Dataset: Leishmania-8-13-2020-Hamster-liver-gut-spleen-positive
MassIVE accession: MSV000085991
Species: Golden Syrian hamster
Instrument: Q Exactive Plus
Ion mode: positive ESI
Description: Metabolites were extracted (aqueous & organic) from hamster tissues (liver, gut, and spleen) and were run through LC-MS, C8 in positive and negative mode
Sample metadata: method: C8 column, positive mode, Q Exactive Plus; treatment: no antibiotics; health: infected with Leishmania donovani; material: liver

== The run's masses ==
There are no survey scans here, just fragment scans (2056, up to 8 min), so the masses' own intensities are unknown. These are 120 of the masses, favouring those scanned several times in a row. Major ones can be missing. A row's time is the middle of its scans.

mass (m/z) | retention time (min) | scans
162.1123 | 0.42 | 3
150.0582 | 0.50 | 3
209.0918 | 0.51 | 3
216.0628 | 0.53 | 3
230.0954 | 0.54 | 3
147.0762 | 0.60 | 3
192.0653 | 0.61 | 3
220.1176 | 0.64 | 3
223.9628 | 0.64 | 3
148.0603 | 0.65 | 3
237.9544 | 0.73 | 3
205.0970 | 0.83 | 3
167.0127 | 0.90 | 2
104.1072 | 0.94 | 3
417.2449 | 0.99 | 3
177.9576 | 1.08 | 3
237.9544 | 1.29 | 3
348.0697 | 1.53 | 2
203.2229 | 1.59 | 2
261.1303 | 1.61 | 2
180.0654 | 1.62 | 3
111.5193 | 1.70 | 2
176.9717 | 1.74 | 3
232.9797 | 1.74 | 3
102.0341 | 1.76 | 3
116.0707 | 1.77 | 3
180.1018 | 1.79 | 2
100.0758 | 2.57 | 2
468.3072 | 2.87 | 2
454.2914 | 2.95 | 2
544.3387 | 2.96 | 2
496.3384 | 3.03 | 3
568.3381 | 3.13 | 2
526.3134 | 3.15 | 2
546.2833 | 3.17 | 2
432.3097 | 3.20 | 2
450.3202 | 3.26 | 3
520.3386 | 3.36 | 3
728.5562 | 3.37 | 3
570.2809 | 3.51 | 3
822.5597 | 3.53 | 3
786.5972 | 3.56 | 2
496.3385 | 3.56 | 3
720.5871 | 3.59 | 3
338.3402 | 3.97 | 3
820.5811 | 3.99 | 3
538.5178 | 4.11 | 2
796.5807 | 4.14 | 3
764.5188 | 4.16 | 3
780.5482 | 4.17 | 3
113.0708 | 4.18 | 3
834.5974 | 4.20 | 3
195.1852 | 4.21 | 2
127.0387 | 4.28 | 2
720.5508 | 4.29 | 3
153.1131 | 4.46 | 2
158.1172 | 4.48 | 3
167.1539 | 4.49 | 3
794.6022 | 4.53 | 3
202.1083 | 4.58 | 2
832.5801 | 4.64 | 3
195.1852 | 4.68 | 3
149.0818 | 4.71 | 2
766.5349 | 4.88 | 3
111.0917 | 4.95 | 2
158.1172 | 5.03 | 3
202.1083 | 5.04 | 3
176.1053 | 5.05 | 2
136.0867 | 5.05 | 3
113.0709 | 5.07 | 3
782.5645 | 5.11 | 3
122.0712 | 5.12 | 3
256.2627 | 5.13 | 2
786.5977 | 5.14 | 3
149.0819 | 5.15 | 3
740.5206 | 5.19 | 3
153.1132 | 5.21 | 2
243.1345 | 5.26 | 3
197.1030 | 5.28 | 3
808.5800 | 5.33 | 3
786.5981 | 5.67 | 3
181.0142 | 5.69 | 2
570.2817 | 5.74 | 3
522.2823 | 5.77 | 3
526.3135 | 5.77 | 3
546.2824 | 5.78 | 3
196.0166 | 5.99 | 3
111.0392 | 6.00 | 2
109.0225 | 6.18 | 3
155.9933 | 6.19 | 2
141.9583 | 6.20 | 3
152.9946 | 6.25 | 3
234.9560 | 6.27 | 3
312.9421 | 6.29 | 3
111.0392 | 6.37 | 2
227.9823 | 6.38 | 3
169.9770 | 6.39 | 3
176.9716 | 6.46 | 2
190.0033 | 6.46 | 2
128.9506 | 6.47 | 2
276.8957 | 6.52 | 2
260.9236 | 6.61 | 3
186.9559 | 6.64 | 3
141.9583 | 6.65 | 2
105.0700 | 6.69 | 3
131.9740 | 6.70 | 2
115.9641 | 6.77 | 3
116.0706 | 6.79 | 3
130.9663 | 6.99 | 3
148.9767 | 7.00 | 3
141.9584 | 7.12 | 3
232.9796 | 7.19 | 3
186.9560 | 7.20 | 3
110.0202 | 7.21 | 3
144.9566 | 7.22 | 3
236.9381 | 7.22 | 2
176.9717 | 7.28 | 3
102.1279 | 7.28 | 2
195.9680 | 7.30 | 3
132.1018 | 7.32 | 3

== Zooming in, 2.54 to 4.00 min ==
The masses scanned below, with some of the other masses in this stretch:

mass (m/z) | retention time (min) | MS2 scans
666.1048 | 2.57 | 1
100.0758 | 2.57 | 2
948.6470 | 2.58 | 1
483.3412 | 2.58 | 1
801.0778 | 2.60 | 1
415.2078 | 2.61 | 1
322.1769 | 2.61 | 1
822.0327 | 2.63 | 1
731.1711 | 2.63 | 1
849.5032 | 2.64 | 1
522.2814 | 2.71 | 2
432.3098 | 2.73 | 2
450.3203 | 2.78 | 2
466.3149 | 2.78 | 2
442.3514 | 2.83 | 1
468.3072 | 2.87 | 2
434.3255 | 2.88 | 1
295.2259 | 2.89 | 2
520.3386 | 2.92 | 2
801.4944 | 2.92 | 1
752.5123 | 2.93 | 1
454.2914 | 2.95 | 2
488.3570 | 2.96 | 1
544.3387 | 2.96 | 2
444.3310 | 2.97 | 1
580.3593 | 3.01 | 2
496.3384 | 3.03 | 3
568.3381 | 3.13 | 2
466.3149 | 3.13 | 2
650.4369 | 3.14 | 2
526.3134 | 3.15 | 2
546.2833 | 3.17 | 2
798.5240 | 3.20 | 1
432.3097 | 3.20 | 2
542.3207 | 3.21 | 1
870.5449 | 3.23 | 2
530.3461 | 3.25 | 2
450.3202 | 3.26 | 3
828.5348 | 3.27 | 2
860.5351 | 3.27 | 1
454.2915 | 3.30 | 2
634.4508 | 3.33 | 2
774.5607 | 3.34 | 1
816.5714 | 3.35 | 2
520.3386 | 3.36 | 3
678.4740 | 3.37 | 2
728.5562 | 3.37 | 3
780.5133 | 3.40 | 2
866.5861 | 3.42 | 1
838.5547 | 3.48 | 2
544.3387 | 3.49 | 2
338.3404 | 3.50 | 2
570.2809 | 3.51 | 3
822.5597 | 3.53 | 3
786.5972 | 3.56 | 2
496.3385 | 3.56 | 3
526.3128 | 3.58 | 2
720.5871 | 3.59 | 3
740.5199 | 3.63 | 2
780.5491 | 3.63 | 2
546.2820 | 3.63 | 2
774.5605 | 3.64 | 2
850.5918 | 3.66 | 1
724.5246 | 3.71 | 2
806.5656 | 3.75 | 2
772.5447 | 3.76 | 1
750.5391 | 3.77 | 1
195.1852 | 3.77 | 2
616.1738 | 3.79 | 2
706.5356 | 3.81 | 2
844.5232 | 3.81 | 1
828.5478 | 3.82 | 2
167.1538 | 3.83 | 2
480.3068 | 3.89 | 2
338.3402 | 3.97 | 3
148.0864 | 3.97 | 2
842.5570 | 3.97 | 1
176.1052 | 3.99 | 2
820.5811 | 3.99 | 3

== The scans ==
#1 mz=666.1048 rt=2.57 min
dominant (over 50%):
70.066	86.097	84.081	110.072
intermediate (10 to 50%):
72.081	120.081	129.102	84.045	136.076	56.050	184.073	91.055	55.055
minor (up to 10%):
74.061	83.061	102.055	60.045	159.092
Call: By mass alone: 159.092 C10H11N2+, 120.081 C8H10N+, 110.072 C5H8N3+, 102.055 C4H8NO2+, 91.055 C7H7+, 86.097 C5H12N+, 84.081 C5H10N+, 84.045 C4H6NO+, 83.061 C4H7N2+, 74.061 C3H8NO+, 72.081 C4H10N+, 70.066 C4H8N+, 60.045 C2H6NO+, 56.050 C3H6N+, 55.055 C4H7+. Often a marker: 120.081 (phenylalanine immonium), 110.072 (histidine immonium), 84.081 (lysine or pipecolate immonium); isomers are possible. No formula scored well. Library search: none.

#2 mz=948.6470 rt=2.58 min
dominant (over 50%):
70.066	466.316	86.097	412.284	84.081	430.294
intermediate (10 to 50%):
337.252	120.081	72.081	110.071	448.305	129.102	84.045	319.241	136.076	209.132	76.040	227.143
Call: Tentatively glycocholic acid, CC(CCC(=O)NCC(=O)O)C1CCC2C3C(O)CC4CC(O)CCC4(C)C3CC(O)C12C (C26H43NO6, [2M+NH4]+). Class: Steroids and steroid derivatives. Another ion of the same compound would help confirm this.
Annotated peaks:
  466.316 = C26H44NO6+
  448.305 = C26H42NO5+
  430.294 = C26H40NO4+
  412.284 = C26H38NO3+
  319.241 = C24H31+
  227.143 = C16H19O+
  209.132 = C16H17+
  136.076 = C8H10NO+
  129.102 = C6H13N2O+
  120.081 = C8H10N+
  110.071 = C5H8N3+
  86.097 = C5H12N+
  84.081 = C5H10N+
  84.045 = C4H6NO+
  76.040 = C2H6NO2+
  72.081 = C4H10N+
  70.066 = C4H8N+

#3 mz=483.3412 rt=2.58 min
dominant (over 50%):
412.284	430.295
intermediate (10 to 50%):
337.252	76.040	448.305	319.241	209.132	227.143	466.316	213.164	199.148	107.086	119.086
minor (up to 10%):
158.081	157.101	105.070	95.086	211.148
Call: Comes out with scan 2, and the two masses fit one molecule, C26H43NO6, as [2M+NH4]+ there and [M+NH4]+ here. C26H43NO6, [M+NH4]+: glycocholic acid or an isomer (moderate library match). CC(CCC(=O)NCC(=O)O)C1CCC2C3C(O)CC4CC(O)CCC4(C)C3CC(O)C12C. Class: Lipids and lipid-like molecules > Steroids and steroid derivatives.
Annotated peaks:
  430.295 = C26H40NO4+ loss of 2 H2O + NH3
  412.284 = C26H38NO3+
  337.252 = C24H33O+
  319.241 = C24H31+
  227.143 = C16H19O+
  213.164 = C16H21+
  211.148 = C16H19+
  209.132 = C16H17+
  199.148 = C15H19+
  158.081 = C7H12NO3+
  157.101 = C12H13+
  107.086 = C8H11+
  95.086 = C7H11+
  76.040 = C2H6NO2+

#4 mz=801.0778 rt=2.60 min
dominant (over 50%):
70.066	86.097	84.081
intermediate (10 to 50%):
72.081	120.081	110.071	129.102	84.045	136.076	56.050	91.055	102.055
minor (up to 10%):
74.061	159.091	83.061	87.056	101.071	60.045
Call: By mass alone: 159.091 C10H11N2+, 120.081 C8H10N+, 110.071 C5H8N3+, 102.055 C4H8NO2+, 101.071 C4H9N2O+, 91.055 C7H7+, 87.056 C3H7N2O+, 86.097 C5H12N+, 84.081 C5H10N+, 84.045 C4H6NO+, 83.061 C4H7N2+, 74.061 C3H8NO+, 72.081 C4H10N+, 70.066 C4H8N+, 60.045 C2H6NO+, 56.050 C3H6N+. Often a marker: 120.081 (phenylalanine immonium), 110.071 (histidine immonium), 86.097 (leucine or isoleucine immonium); isomers are possible. No formula scored well. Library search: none.

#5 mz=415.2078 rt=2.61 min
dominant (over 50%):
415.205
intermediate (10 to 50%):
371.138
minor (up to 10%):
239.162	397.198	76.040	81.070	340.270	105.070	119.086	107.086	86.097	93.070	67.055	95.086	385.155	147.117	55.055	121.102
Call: By mass alone: 147.117 C11H15+, 121.102 C9H13+, 119.086 C9H11+, 107.086 C8H11+, 105.070 C8H9+, 95.086 C7H11+, 93.070 C7H9+, 86.097 C5H12N+, 81.070 C6H9+, 76.040 C2H6NO2+, 67.055 C5H7+, 55.055 C4H7+. No formula scored well. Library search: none.

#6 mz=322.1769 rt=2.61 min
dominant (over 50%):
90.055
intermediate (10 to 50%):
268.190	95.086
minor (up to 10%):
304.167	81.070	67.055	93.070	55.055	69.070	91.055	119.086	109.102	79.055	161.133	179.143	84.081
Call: By mass alone: 95.086 C7H11+, 90.055 C3H8NO2+, 81.070 C6H9+. Ranked ion formulas (unconfirmed): C14H29NO5P+ 0.22; C15H29ClNO4+ 0.13. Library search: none.

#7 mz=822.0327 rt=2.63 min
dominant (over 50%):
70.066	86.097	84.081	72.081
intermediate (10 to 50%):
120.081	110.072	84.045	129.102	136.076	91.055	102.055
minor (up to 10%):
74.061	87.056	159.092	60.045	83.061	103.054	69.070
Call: By mass alone: 159.092 C10H11N2+, 120.081 C8H10N+, 110.072 C5H8N3+, 103.054 C8H7+, 102.055 C4H8NO2+, 91.055 C7H7+, 87.056 C3H7N2O+, 86.097 C5H12N+, 84.081 C5H10N+, 84.045 C4H6NO+, 83.061 C4H7N2+, 74.061 C3H8NO+, 72.081 C4H10N+, 70.066 C4H8N+, 69.070 C5H9+, 60.045 C2H6NO+. Often a marker: 120.081 (phenylalanine immonium), 110.072 (histidine immonium), 86.097 (leucine or isoleucine immonium); isomers are possible. No formula scored well. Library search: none.

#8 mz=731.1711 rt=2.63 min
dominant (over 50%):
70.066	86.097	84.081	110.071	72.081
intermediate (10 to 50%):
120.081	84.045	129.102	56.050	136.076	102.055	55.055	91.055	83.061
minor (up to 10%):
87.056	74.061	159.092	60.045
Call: By mass alone: 159.092 C10H11N2+, 120.081 C8H10N+, 110.071 C5H8N3+, 102.055 C4H8NO2+, 91.055 C7H7+, 87.056 C3H7N2O+, 86.097 C5H12N+, 84.081 C5H10N+, 84.045 C4H6NO+, 83.061 C4H7N2+, 74.061 C3H8NO+, 72.081 C4H10N+, 70.066 C4H8N+, 60.045 C2H6NO+, 56.050 C3H6N+, 55.055 C4H7+. Often a marker: 120.081 (phenylalanine immonium), 110.071 (histidine immonium), 84.081 (lysine or pipecolate immonium); isomers are possible. Ranked ion formulas (unconfirmed): C24H35N4O22+ 0.14. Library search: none.

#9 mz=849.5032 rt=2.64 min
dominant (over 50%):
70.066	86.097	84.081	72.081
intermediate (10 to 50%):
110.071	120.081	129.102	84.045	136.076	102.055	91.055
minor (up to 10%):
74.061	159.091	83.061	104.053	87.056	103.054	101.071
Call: By mass alone: 159.091 C10H11N2+, 120.081 C8H10N+, 110.071 C5H8N3+, 103.054 C8H7+, 102.055 C4H8NO2+, 101.071 C4H9N2O+, 91.055 C7H7+, 87.056 C3H7N2O+, 86.097 C5H12N+, 84.081 C5H10N+, 84.045 C4H6NO+, 83.061 C4H7N2+, 74.061 C3H8NO+, 72.081 C4H10N+, 70.066 C4H8N+. Often a marker: 120.081 (phenylalanine immonium), 110.071 (histidine immonium), 86.097 (leucine or isoleucine immonium); isomers are possible. No formula scored well. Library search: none.

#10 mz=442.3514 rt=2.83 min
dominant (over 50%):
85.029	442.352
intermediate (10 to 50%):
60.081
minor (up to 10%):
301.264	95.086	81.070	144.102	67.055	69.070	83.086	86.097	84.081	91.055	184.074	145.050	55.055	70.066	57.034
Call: Lipid: CAR 18:1;O (C25H47NO5, [M+H]+).
Annotated peaks:
  442.352 = C25H48NO5+ precursor
  144.102 = C7H14NO2+
  95.086 = C7H11+
  85.029 = C4H5O2+
  81.070 = C6H9+
  69.070 = C5H9+
  67.055 = C5H7+
  60.081 = C3H10N+

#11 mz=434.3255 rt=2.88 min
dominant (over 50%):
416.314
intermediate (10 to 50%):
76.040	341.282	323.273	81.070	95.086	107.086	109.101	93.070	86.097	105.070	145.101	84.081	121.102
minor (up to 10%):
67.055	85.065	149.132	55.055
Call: Ion formula C26H44NO4+; adduct and structure open. Class: Steroids and steroid derivatives.
Annotated peaks:
  323.273 = C24H35+
  149.132 = C11H17+
  145.101 = C11H13+
  121.102 = C9H13+
  109.101 = C8H13+
  107.086 = C8H11+
  105.070 = C8H9+
  95.086 = C7H11+
  93.070 = C7H9+
  86.097 = C5H12N+
  85.065 = C5H9O+
  84.081 = C5H10N+
  81.070 = C6H9+
  76.040 = C2H6NO2+
  67.055 = C5H7+
  55.055 = C4H7+

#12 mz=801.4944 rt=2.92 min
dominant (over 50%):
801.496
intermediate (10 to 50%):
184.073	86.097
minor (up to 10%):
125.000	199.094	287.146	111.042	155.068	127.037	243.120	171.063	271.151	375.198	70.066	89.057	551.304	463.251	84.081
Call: By mass alone: 86.097 C5H12N+, 84.081 C5H10N+, 70.066 C4H8N+. No formula scored well. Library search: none.

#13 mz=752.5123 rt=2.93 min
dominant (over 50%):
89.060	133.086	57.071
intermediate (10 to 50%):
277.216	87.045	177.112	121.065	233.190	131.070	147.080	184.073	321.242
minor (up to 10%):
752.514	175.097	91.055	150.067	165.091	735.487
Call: Tentatively CC(C)(C)CC(C)(C)c1ccc(OCCOCCOCCOCCOCCOCCOCCOCCOCCOCCOCCOCCO)cc1 (C38H70O13, [M+NH4]+).
Annotated peaks:
  752.514 = C38H74NO13+ precursor
  321.242 = C20H33O3+
  277.216 = C18H29O2+
  233.190 = C16H25O+
  177.112 = C8H17O4+
  175.097 = C8H15O4+
  165.091 = C10H13O2+
  147.080 = C10H11O+
  133.086 = C6H13O3+
  131.070 = C6H11O3+
  121.065 = C8H9O+
  91.055 = C7H7+
  89.060 = C4H9O2+
  87.045 = C4H7O2+
  57.071 = C4H9+
Ranked candidates for C38H70O13 [M+NH4]+:
  CC(C)(C)CC(C)(C)c1ccc(OCCOCCOCCOCCOCCOCCOCCOCCOCCOCCOCCOCCO)cc1: 0.57
  CCCCCCCCc1ccc(OCCOCCOCCOCCOCCOCCOCCOCCOCCOCCOCCOCCO)cc1: 0.08
  none of these: 0.35

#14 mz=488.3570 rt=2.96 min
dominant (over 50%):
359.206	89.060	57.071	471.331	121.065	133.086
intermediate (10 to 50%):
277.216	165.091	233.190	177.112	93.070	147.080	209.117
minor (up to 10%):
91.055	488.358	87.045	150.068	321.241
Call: Likely CC(C)(C)CC(C)(C)c1ccc(OCCOCCOCCOCCOCCOCCO)cc1 (C26H46O7, [M+NH4]+). Class: Benzene and substituted derivatives.
Annotated peaks:
  488.358 = C26H50NO7+ precursor
  471.331 = C26H47O7+ loss of NH3
  359.206 = C18H31O7+ (piece *c1ccc(OCCOCCOCCOCCOCCOCCO)cc1)
  233.190 = C16H25O+ (piece *CCOc1ccc(C(C)(C)CC(C)(C)C)cc1)
  209.117 = C12H17O3+
  165.091 = C10H13O2+
  147.080 = C10H11O+
  121.065 = C8H9O+
  93.070 = C7H9+
  91.055 = C7H7+
  87.045 = C4H7O2+
  57.071 = C4H9+ (piece *C(C)(C)C)
Ranked candidates for C26H46O7 [M+NH4]+:
  CC(C)(C)CC(C)(C)c1ccc(OCCOCCOCCOCCOCCOCCO)cc1: 0.78
  none of these: 0.22

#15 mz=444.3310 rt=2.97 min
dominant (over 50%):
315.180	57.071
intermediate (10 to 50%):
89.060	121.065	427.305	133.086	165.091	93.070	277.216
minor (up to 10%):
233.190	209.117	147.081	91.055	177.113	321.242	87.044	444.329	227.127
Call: Likely CC(C)(C)CC(C)(C)c1ccc(OCCOCCOCCOCCOCCO)cc1 (C24H42O6, [M+NH4]+). Class: Benzene and substituted derivatives.
Annotated peaks:
  444.329 = C24H46NO6+ precursor
  427.305 = C24H43O6+ loss of NH3
  315.180 = C16H27O6+ (piece *c1ccc(OCCOCCOCCOCCOCCO)cc1)
  233.190 = C16H25O+ (piece *CCOc1ccc(C(C)(C)CC(C)(C)C)cc1)
  209.117 = C12H17O3+
  165.091 = C10H13O2+
  147.081 = C10H11O+
  121.065 = C8H9O+
  93.070 = C7H9+
  91.055 = C7H7+
  57.071 = C4H9+ (piece *C(C)(C)C)
Ranked candidates for C24H42O6 [M+NH4]+:
  CC(C)(C)CC(C)(C)c1ccc(OCCOCCOCCOCCOCCO)cc1: 0.77
  none of these: 0.23

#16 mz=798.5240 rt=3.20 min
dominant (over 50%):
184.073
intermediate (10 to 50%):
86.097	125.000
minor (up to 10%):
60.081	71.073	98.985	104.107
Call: Tentative composition C41H78NNaO10P+. Class: Glycerophospholipids. Another ion of the same compound would help confirm this.
Annotated peaks:
  86.097 = C5H12N+
  60.081 = C3H10N+

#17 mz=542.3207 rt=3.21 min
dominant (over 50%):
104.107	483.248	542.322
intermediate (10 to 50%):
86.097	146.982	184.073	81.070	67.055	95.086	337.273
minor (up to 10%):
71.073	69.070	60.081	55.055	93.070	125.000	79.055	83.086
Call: C26H50NNaO7P+; most likely C26H50NO7P as [M+Na]+. No structure assigned. Class: Glycerophospholipids.
Annotated peaks:
  542.322 = C26H50NNaO7P+ precursor
  483.248 = C23H41NaO7P+ loss of C3H9N
  337.273 = C19H38NaO3+
  146.982 = C2H5NaO4P+
  104.107 = C5H14NO+
  95.086 = C7H11+
  93.070 = C7H9+
  86.097 = C5H12N+
  81.070 = C6H9+
  79.055 = C6H7+
  69.070 = C5H9+
  67.055 = C5H7+
  60.081 = C3H10N+
  55.055 = C4H7+

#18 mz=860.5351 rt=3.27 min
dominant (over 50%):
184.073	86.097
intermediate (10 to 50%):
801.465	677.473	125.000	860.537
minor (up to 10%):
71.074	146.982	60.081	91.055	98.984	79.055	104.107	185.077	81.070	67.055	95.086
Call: Tentative composition C46H80NNaO10P+. Another ion of the same compound would help confirm this.
Annotated peaks:
  860.537 = C46H80NNaO10P+ precursor
  146.982 = C2H5NaO4P+
  91.055 = C7H7+
  86.097 = C5H12N+
  60.081 = C3H10N+

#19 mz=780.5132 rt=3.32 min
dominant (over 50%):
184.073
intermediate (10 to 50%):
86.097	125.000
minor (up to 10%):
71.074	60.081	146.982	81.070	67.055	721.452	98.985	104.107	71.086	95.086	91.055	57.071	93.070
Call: By mass alone: 86.097 C5H12N+, 60.081 C3H10N+. No formula scored well. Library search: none.

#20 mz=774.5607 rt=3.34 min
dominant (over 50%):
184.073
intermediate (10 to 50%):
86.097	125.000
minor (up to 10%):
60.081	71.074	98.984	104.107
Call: Ion formula C42H81NO9P+; adduct and structure open. Class: Glycerophospholipids.
Annotated peaks:
  184.073 = C5H15NO4P+
  125.000 = C2H6O4P+
  86.097 = C5H12N+
  60.081 = C3H10N+

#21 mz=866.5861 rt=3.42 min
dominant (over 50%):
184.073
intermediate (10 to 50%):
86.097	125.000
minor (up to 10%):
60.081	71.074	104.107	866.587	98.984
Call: Tentatively the lipid PC 40:6;O2 (C48H84NO10P, [M+H]+).
Annotated peaks:
  866.587 = C48H85NO10P+ precursor
  184.073 = C5H15NO4P+
  125.000 = C2H6O4P+
  86.097 = C5H12N+
  60.081 = C3H10N+

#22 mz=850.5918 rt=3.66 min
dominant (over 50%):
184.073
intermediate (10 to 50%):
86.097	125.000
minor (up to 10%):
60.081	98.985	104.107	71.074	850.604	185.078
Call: Tentatively the lipid PC 40:6;O (C48H84NO9P, [M+H]+).
Annotated peaks:
  850.604 = C48H85NO9P+ precursor
  184.073 = C5H15NO4P+
  125.000 = C2H6O4P+
  86.097 = C5H12N+
  60.081 = C3H10N+

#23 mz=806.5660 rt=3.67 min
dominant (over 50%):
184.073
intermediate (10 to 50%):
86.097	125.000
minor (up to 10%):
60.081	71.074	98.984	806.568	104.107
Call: Lipid: PC 38:6 (C46H80NO8P, [M+H]+).
Annotated peaks:
  806.568 = C46H81NO8P+ precursor
  184.073 = C5H15NO4P+
  125.000 = C2H6O4P+
  86.097 = C5H12N+
  60.081 = C3H10N+

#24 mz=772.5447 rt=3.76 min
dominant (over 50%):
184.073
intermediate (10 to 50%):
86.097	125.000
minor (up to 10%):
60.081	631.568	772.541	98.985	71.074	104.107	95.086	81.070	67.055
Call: Likely the lipid PC 34:3;O (C42H78NO9P, [M+H]+).
Annotated peaks:
  184.073 = C5H15NO4P+
  125.000 = C2H6O4P+
  86.097 = C5H12N+
  60.081 = C3H10N+

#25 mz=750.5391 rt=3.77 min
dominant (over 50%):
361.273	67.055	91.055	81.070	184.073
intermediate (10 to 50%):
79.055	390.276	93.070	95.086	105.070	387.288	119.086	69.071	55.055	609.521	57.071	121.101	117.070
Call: Tentative composition C41H78NNaO7P+. Another ion of the same compound would help confirm this.
Annotated peaks:
  609.521 = C39H70NaO3+
  390.276 = C18H42NNaO4P+
  361.273 = C21H38NaO3+
  121.101 = C9H13+
  119.086 = C9H11+
  117.070 = C9H9+
  105.070 = C8H9+
  95.086 = C7H11+
  93.070 = C7H9+
  91.055 = C7H7+
  81.070 = C6H9+
  79.055 = C6H7+
  69.071 = C5H9+
  67.055 = C5H7+
  57.071 = C4H9+
  55.055 = C4H7+

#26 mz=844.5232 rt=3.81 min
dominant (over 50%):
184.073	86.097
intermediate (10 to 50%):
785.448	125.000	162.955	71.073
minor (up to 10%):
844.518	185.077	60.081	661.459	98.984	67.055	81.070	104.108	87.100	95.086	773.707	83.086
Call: Appears at about the same time as scan 23, and the two masses fit one molecule, C46H80NO8P, as [M+H]+ there and [M+K]+ here. Likely the lipid PC 38:6 (C46H80NO8P, [M+K]+). Another ion of the same compound would help confirm this.
Annotated peaks:
  844.518 = C46H80KNO8P+ precursor
  162.955 = C2H5KO4P+
  86.097 = C5H12N+
  60.081 = C3H10N+

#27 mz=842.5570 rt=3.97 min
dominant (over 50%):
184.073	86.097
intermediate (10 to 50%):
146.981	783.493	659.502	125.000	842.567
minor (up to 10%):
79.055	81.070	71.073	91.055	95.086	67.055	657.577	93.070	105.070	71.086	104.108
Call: By mass alone: 95.086 C7H11+, 91.055 C7H7+, 86.097 C5H12N+, 81.070 C6H9+, 79.055 C6H7+, 67.055 C5H7+. No formula scored well. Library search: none.

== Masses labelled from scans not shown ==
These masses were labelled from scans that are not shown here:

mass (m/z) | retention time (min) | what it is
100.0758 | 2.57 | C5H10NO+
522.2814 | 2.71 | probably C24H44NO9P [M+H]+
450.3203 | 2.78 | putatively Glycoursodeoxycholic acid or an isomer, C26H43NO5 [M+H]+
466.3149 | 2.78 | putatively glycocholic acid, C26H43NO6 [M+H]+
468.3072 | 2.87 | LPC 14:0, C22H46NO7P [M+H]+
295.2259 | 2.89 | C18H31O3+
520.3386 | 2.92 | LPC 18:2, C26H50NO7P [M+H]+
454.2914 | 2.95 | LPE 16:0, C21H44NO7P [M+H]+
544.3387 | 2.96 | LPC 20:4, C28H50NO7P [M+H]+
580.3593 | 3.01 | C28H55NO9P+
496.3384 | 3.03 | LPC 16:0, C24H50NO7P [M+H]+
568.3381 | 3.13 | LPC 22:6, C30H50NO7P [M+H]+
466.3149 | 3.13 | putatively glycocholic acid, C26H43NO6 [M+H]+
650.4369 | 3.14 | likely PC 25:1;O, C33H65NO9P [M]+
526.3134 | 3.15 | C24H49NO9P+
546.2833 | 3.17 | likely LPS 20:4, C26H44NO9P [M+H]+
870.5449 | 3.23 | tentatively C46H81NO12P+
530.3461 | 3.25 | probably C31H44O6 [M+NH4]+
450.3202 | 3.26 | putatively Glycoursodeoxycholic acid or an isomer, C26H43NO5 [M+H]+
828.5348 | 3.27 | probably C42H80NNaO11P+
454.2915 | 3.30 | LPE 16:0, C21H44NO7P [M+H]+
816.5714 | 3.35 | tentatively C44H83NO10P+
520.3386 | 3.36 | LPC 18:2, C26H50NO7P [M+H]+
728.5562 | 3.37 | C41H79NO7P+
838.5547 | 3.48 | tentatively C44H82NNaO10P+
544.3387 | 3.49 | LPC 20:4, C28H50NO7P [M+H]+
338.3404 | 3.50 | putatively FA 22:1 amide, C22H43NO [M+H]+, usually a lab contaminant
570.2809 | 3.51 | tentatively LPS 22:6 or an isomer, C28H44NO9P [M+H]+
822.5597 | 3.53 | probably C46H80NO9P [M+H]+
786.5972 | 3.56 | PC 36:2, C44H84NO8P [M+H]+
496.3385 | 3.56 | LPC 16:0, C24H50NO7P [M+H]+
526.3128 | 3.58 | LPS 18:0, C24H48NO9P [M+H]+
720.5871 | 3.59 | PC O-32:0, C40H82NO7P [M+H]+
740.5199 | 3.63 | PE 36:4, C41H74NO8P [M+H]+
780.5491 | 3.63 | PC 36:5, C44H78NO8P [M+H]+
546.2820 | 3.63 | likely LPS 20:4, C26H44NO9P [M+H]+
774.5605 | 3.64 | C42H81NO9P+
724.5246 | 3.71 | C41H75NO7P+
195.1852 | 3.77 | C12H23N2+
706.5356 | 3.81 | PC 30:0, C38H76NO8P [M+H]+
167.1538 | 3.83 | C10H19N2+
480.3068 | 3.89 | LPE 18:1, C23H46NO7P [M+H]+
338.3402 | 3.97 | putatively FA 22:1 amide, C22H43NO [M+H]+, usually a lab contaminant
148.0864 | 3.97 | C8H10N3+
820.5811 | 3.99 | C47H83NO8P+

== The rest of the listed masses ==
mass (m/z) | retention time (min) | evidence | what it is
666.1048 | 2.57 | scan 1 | no label
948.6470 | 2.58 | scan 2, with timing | probably [2M+NH4]+ of the molecule that gives 483.3412 (tentatively glycocholic acid or an isomer)
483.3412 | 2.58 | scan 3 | tentatively glycocholic acid or an isomer, C26H43NO6 [M+NH4]+
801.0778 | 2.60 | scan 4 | no label
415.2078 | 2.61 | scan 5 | no label
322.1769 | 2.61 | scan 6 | no label
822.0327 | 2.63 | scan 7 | no label
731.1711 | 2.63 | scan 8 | no label
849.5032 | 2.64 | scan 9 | no label
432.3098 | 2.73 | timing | probably [M+H-H2O]+ of the molecule that gives 450.3203 (putatively Glycoursodeoxycholic acid or an isomer)
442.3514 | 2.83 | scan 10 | CAR 18:1;O, C25H47NO5 [M+H]+
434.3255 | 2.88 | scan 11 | C26H44NO4+
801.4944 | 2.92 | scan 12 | no label
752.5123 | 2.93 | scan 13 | tentatively CC(C)(C)CC(C)(C)c1ccc(OCCOCCOCCOCCOCCOCCOCCOCCOCCOCCOCCOCCO)cc1, C38H70O13 [M+NH4]+, usually a lab contaminant
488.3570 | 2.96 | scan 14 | likely CC(C)(C)CC(C)(C)c1ccc(OCCOCCOCCOCCOCCOCCO)cc1, C26H46O7 [M+NH4]+, usually a lab contaminant
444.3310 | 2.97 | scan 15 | likely CC(C)(C)CC(C)(C)c1ccc(OCCOCCOCCOCCOCCO)cc1, C24H42O6 [M+NH4]+, usually a lab contaminant
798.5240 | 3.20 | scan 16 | tentatively C41H78NNaO10P+
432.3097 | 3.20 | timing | probably [M+H-H2O]+ of the molecule that gives 450.3202 (putatively Glycoursodeoxycholic acid or an isomer)
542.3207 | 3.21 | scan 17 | probably C26H50NO7P [M+Na]+
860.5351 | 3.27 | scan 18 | tentatively C46H80NNaO10P+
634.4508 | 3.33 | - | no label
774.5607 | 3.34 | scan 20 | C42H81NO9P+
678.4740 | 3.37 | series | probably a PEG-type polymer or detergent, one of a series 44.026 Da apart in neutral mass
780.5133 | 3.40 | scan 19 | no label
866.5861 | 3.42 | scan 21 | tentatively PC 40:6;O2, C48H84NO10P [M+H]+
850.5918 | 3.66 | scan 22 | tentatively PC 40:6;O, C48H84NO9P [M+H]+
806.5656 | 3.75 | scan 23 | PC 38:6, C46H80NO8P [M+H]+
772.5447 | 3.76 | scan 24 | likely PC 34:3;O, C42H78NO9P [M+H]+
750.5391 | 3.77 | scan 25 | tentatively C41H78NNaO7P+
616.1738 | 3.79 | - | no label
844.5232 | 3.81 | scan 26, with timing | probably [M+K]+ of the molecule that gives 806.5656 (PC 38:6)
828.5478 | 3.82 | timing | probably [M+Na]+ of the molecule that gives 806.5656 (PC 38:6)
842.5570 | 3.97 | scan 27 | no label
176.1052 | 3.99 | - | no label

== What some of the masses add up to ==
- At 2.58 min, 2 masses probably come from one molecule, tentatively glycocholic acid or an isomer (C26H43NO6): 483.3412 [M+NH4]+ and 948.6470 [2M+NH4]+.
- At 2.78 min, 2 masses probably come from one molecule, putatively Glycoursodeoxycholic acid or an isomer (C26H43NO5): 450.3203 [M+H]+ and 432.3098 [M+H-H2O]+.
- At 3.26 min, 2 masses probably come from one molecule, putatively Glycoursodeoxycholic acid or an isomer (C26H43NO5): 450.3202 [M+H]+ and 432.3097 [M+H-H2O]+.
- At 3.75 min, 3 masses probably come from one molecule, PC 38:6 (C46H80NO8P): 806.5656 [M+H]+, 828.5478 [M+Na]+ and 844.5232 [M+K]+.